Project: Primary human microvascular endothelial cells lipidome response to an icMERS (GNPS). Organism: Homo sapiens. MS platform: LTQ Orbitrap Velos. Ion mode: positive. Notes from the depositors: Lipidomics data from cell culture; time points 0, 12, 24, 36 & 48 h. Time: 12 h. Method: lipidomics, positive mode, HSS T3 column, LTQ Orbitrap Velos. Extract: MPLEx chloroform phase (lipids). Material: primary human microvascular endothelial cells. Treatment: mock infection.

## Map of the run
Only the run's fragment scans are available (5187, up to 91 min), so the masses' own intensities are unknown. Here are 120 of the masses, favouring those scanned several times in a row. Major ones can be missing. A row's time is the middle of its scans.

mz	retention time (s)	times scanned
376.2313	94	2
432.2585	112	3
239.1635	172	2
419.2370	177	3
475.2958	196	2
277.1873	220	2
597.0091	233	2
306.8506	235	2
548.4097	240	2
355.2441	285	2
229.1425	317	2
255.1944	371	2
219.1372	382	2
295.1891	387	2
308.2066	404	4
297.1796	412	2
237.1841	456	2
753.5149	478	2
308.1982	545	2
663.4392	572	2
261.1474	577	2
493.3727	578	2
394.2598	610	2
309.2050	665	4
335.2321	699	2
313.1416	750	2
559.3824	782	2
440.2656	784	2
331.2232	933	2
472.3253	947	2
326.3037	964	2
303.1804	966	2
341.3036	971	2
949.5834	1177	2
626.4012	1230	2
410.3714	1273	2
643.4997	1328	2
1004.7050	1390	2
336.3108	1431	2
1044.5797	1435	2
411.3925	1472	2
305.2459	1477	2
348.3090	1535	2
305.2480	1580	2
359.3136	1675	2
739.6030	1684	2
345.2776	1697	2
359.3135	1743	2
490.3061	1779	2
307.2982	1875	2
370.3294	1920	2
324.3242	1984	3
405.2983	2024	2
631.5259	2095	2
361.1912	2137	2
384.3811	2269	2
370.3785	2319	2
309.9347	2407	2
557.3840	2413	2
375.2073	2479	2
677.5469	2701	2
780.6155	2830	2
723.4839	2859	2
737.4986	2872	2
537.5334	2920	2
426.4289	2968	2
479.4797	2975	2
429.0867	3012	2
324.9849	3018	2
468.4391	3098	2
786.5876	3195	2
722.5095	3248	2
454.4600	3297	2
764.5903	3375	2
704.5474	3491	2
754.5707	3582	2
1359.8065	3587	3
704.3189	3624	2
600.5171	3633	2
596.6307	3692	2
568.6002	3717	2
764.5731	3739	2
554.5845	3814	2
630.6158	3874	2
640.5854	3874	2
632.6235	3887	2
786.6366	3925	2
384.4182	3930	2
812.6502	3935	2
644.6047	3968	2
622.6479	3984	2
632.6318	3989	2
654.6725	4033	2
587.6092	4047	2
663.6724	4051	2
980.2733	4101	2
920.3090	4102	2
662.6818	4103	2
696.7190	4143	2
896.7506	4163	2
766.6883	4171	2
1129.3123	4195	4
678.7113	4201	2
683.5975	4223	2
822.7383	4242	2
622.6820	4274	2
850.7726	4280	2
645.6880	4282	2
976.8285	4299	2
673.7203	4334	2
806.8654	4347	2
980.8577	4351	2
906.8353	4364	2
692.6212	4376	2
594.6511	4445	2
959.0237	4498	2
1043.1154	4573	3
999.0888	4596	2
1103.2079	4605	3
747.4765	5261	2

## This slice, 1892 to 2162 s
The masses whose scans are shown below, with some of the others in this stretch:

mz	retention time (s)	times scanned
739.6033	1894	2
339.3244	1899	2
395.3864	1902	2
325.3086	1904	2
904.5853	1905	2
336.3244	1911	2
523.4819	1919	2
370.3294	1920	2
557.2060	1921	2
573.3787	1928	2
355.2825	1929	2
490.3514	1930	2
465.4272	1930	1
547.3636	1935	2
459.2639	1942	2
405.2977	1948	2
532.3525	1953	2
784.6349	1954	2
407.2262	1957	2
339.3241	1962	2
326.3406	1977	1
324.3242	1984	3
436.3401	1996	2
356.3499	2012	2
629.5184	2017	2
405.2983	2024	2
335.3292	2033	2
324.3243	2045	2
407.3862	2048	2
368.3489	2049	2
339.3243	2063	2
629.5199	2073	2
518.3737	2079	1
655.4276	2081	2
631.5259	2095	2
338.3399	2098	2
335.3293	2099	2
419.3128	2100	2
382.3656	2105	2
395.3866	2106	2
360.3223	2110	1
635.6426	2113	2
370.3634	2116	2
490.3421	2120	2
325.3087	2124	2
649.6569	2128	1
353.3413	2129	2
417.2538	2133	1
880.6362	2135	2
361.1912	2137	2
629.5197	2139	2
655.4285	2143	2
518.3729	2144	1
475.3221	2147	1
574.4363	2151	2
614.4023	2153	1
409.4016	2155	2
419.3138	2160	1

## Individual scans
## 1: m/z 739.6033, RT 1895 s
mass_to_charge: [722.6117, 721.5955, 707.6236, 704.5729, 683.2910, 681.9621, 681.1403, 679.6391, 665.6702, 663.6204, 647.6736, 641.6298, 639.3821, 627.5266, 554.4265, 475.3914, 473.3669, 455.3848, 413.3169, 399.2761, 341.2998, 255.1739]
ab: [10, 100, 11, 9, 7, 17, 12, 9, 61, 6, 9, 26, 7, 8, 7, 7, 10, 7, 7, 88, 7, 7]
Mass differences fit H2O to 721.5955, H3PO4 to 641.6298.

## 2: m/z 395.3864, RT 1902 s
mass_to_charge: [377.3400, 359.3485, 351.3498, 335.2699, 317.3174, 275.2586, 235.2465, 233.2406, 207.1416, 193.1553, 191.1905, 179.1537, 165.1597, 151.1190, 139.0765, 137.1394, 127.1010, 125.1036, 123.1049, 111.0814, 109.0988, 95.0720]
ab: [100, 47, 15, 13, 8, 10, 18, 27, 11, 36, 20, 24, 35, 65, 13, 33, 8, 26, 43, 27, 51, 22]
The ion is C26H51O2+. A better scan would help confirm this. Some main peaks are unassigned, so the spectrum may be mixed.

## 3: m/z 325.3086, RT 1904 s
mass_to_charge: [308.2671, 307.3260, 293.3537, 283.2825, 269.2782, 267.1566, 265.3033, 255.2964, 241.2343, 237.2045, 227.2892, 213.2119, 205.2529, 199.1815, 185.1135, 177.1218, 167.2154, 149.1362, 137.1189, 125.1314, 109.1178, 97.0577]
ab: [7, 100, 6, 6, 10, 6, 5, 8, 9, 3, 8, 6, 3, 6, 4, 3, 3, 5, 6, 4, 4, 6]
The ion is C21H41O2+. A better scan would help confirm this. Some main peaks are unassigned, so the spectrum may be mixed.

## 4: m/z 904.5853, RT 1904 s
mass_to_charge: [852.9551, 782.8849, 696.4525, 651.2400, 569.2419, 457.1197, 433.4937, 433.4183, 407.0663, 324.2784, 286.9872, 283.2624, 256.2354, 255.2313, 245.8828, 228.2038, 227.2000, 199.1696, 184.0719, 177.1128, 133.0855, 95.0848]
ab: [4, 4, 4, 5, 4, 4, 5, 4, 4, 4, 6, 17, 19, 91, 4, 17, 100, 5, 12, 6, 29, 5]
Tentatively the lipid PI 38:4 (C47H83O13P, [M+NH4]+). A better scan would help confirm this. Estimated probability 0.68.
Annotated peaks:
- 283.2624: C18H35O2+
- 255.2313: C16H31O2+
- 227.2000: C14H27O2+
- 199.1696: C12H23O2+
- 184.0719: C5H15NO4P+
- 95.0848: C7H11+

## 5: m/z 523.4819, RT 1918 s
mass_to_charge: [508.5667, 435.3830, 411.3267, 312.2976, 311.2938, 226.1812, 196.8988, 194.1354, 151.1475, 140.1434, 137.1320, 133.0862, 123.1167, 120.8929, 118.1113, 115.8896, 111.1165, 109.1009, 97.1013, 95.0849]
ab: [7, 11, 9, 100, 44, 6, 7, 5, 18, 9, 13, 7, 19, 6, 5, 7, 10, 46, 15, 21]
Fragments with one fitting formula: 151.1475 C11H19+, 140.1434 C9H18N+, 137.1320 C10H17+, 133.0862 C6H13O3+, 123.1167 C9H15+, 111.1165 C8H15+, 109.1009 C8H13+, 97.1013 C7H13+, 95.0849 C7H11+.

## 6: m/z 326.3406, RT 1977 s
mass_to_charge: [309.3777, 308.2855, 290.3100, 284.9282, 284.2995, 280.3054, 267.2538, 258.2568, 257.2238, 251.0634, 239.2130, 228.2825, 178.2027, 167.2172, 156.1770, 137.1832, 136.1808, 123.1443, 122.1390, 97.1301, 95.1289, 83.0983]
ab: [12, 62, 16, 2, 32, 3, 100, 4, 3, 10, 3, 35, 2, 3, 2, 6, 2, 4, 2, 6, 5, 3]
Ion formula probably C21H44NO+.

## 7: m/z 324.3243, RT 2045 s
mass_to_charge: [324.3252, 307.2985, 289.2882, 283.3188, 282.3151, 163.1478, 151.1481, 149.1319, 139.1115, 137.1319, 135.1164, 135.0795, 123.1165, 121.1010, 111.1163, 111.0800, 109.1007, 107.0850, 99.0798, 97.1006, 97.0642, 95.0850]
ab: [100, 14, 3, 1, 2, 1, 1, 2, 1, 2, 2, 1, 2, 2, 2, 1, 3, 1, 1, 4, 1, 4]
The ion is C21H42NO+. Estimated probability 1.00. Likely class: Fatty Acyls.
Annotated peaks:
- 324.3252: C21H42NO+ (precursor)
- 307.2985: C21H39O+ (loss of NH3)
- 289.2882: C21H37+ (loss of H2O + NH3)
- 282.3151: C19H40N+ (loss of C2H2O)
- 163.1478: C12H19+
- 151.1481: C11H19+ (loss of C10H23NO)
- 149.1319: C11H17+
- 139.1115: C9H15O+ (loss of C12H27N)
- 137.1319: C10H17+ (loss of C11H25NO)
- 135.1164: C10H15+
- 123.1165: C9H15+
- 121.1010: C9H13+
- 111.1163: C8H15+
- 111.0800: C7H11O+
- 109.1007: C8H13+
- 107.0850: C8H11+
- 99.0798: C6H11O+
- 97.1006: C7H13+
- 97.0642: C6H9O+
- 95.0850: C7H11+

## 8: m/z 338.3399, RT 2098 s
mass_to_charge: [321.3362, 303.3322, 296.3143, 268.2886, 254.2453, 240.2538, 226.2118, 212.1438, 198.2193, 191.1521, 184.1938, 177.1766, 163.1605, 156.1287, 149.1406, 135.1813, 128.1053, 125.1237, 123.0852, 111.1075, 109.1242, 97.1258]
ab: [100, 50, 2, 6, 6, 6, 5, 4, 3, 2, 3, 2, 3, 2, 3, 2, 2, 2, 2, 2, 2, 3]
Ion formula probably C22H44NO+.

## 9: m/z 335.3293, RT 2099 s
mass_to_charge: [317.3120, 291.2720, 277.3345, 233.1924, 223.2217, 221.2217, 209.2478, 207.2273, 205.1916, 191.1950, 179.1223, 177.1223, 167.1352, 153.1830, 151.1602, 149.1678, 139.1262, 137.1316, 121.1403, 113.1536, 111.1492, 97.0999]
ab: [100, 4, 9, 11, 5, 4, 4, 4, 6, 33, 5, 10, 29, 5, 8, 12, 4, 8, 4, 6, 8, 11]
The ion is C23H43O+. A better scan would help confirm this. Some main peaks are unassigned, so the spectrum may be mixed.

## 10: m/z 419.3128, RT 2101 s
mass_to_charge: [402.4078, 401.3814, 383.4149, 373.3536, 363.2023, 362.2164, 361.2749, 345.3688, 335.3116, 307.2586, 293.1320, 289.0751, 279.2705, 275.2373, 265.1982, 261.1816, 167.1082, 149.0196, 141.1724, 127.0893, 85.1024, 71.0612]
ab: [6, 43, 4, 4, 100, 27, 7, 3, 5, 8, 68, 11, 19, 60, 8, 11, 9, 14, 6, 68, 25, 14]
Ion formula probably C26H43O4+. A better scan would help confirm this. Some main peaks are unassigned, so the spectrum may be mixed.

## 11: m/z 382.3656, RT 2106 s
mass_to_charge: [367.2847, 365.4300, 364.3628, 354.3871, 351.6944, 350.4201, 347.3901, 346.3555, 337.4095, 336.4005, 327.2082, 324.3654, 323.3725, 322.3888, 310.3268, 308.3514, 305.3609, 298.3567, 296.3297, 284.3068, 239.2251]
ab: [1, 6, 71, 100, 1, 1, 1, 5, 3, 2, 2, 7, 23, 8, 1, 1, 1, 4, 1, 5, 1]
The ion is C24H48NO2+. A better scan would help confirm this. Some main peaks are unassigned, so the spectrum may be mixed.

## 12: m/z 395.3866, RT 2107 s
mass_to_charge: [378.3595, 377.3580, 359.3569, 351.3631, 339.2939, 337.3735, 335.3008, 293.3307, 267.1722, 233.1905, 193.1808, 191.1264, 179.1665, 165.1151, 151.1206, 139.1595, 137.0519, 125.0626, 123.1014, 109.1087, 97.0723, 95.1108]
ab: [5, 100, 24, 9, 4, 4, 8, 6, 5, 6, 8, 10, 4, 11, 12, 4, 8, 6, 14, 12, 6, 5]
The ion is C26H51O2+. A better scan would help confirm this. Some main peaks are unassigned, so the spectrum may be mixed.

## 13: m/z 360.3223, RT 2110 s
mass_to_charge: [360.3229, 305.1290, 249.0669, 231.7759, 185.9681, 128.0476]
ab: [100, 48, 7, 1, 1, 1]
The ion is C22H43NNaO+. Another ion of the same compound would help confirm this.

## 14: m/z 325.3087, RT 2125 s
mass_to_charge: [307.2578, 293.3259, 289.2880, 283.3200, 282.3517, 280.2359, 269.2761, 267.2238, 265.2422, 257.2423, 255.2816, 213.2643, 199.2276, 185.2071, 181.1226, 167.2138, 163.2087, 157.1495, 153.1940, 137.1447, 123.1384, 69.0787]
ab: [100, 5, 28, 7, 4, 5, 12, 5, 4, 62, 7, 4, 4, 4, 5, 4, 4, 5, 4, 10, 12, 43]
The ion is C21H41O2+. A better scan would help confirm this.

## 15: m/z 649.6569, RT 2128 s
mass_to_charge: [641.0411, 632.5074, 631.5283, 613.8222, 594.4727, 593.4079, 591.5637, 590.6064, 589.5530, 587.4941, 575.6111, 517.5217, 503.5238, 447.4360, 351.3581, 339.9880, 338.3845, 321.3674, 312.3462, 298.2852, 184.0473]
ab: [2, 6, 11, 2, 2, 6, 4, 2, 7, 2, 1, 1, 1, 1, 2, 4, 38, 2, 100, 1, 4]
Ion formula probably C42H85N2O2+. A better scan would help confirm this. Some main peaks are unassigned, so the spectrum may be mixed.

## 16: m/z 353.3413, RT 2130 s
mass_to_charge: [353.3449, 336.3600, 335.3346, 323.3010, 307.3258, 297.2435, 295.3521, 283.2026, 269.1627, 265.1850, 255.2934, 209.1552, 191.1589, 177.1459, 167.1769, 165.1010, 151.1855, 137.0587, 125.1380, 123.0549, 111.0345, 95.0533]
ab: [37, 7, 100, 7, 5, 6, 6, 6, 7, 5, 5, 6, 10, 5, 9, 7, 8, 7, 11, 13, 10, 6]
The ion is C23H45O2+. A better scan would help confirm this.

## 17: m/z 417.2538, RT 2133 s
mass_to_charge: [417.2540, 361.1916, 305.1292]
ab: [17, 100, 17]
Ion C25H38O3P+, likely [M+H]+ of C25H37O3P; structure open. Estimated probability 0.84. Likely class: Benzene and substituted derivatives. A better scan would help confirm this.
Ranked candidates for C25H37O3P [M+H]+:
- CC(C)(C)c1ccc(OP(C)(=O)Oc2ccc(C(C)(C)C)cc2C(C)(C)C)cc1 (in silico) 0.06
- Cc1ccc(OP(O)Oc2ccc(C(C)(C)C)cc2C(C)(C)C)c(C(C)(C)C)c1 0.04
- Cc1cc(C(C)(C)C)ccc1OP(O)Oc1ccc(C(C)(C)C)cc1C(C)(C)C 0.03
- not listed 0.87
Annotated peaks:
- 417.2540: C25H38O3P+ (precursor)
- 361.1916: C21H30O3P+ (loss of C4H8)
- 305.1292: C17H22O3P+ (loss of C8H16)

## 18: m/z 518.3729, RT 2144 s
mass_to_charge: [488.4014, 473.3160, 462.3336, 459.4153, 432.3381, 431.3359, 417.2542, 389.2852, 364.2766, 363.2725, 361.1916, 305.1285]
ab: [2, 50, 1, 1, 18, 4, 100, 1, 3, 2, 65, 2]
Formula candidates: C31H53NO3P+, score 0.49. Mass differences fit C2H7N to 473.3160.

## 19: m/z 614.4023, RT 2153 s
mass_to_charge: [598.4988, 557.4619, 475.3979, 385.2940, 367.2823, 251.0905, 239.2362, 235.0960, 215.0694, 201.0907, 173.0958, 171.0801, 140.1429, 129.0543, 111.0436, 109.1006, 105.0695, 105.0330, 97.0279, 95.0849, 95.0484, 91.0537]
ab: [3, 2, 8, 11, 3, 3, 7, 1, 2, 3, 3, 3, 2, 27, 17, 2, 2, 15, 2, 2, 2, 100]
Ion C36H56NO7+, likely [M+NH4]+ of C36H52O7; structure open. Estimated probability 0.86.
Ranked candidates for C36H52O7 [M+NH4]+:
- CCCCCCCCCCCCCCCC(=O)OCC(O)C1OC(c2ccccc2)OC2COC(c3ccccc3)OC21 0.18
- CC(C)CCCCCCCCCCCCC(=O)OCC(O)C1OC(c2ccccc2)OC2COC(c3ccccc3)OC21 0.10
- not listed 0.72
Annotated peaks:
- 385.2940: C22H41O5+
- 239.2362: C16H31O+
- 129.0543: C6H9O3+
- 111.0436: C6H7O2+
- 105.0330: C7H5O+
- 91.0537: C7H7+

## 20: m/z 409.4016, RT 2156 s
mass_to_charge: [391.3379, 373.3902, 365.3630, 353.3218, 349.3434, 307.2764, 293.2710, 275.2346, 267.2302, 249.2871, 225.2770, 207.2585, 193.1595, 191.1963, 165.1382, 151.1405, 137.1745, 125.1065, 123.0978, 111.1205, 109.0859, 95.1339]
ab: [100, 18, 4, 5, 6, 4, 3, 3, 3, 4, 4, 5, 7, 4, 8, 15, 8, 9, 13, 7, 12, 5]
The ion is C27H53O2+. A better scan would help confirm this. Some main peaks are unassigned, so the spectrum may be mixed.

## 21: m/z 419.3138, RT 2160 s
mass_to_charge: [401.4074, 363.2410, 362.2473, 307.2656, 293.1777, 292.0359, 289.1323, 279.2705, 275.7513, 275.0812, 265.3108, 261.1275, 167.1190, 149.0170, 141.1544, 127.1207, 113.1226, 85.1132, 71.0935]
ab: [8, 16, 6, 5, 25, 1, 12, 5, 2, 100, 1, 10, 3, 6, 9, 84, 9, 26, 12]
Ion formula probably C26H43O4+. A better scan would help confirm this. Some main peaks are unassigned, so the spectrum may be mixed.

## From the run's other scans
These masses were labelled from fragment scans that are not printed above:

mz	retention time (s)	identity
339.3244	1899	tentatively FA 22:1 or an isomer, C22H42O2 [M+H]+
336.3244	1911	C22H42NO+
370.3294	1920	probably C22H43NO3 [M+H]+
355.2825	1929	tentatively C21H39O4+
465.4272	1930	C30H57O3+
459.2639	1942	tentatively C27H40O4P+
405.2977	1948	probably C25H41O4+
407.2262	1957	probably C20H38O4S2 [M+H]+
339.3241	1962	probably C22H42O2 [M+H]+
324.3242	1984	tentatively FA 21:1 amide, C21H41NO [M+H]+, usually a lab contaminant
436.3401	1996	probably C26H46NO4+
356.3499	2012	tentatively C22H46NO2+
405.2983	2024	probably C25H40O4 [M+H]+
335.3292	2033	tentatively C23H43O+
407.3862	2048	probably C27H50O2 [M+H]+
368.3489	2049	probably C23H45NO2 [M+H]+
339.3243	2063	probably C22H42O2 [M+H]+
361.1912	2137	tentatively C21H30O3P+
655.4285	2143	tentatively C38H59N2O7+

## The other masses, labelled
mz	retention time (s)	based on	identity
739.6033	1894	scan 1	unassigned
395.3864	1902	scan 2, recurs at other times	probably C26H51O2+ (the spectrum may be mixed) (perhaps background, or a peak's tail)
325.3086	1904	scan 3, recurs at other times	probably C21H41O2+ (the spectrum may be mixed) (perhaps background, or a peak's tail)
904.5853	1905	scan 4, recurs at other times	tentatively PI 38:4, C47H83O13P [M+NH4]+ (perhaps background, or a peak's tail)
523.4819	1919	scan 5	unassigned
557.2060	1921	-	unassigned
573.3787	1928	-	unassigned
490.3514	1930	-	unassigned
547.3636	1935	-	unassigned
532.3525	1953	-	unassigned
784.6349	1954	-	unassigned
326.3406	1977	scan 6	tentatively C21H44NO+
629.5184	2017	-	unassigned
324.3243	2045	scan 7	C21H42NO+
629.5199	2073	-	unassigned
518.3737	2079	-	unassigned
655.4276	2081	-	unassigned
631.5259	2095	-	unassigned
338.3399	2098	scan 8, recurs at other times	tentatively C22H44NO+ (perhaps background, or a peak's tail)
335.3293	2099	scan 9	probably C23H43O+ (the spectrum may be mixed)
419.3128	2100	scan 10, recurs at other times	tentatively C26H43O4+ (the spectrum may be mixed) (perhaps background, or a peak's tail)
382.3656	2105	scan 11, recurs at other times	probably C24H48NO2+ (the spectrum may be mixed) (perhaps background, or a peak's tail)
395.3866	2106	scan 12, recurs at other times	probably C26H51O2+ (the spectrum may be mixed) (perhaps background, or a peak's tail)
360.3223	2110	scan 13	probably C22H43NNaO+
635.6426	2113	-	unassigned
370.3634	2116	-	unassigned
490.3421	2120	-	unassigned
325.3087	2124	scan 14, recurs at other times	probably C21H41O2+ (perhaps background, or a peak's tail)
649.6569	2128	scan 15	tentatively C42H85N2O2+ (the spectrum may be mixed)
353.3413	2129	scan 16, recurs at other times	probably C23H45O2+ (perhaps background, or a peak's tail)
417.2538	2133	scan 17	probably C25H37O3P [M+H]+
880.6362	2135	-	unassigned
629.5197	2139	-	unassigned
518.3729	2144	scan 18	unassigned
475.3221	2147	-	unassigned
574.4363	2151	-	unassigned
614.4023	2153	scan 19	probably C36H52O7 [M+NH4]+
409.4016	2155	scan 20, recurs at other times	probably C27H53O2+ (the spectrum may be mixed) (perhaps background, or a peak's tail)
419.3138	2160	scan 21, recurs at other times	tentatively C26H43O4+ (the spectrum may be mixed) (perhaps background, or a peak's tail)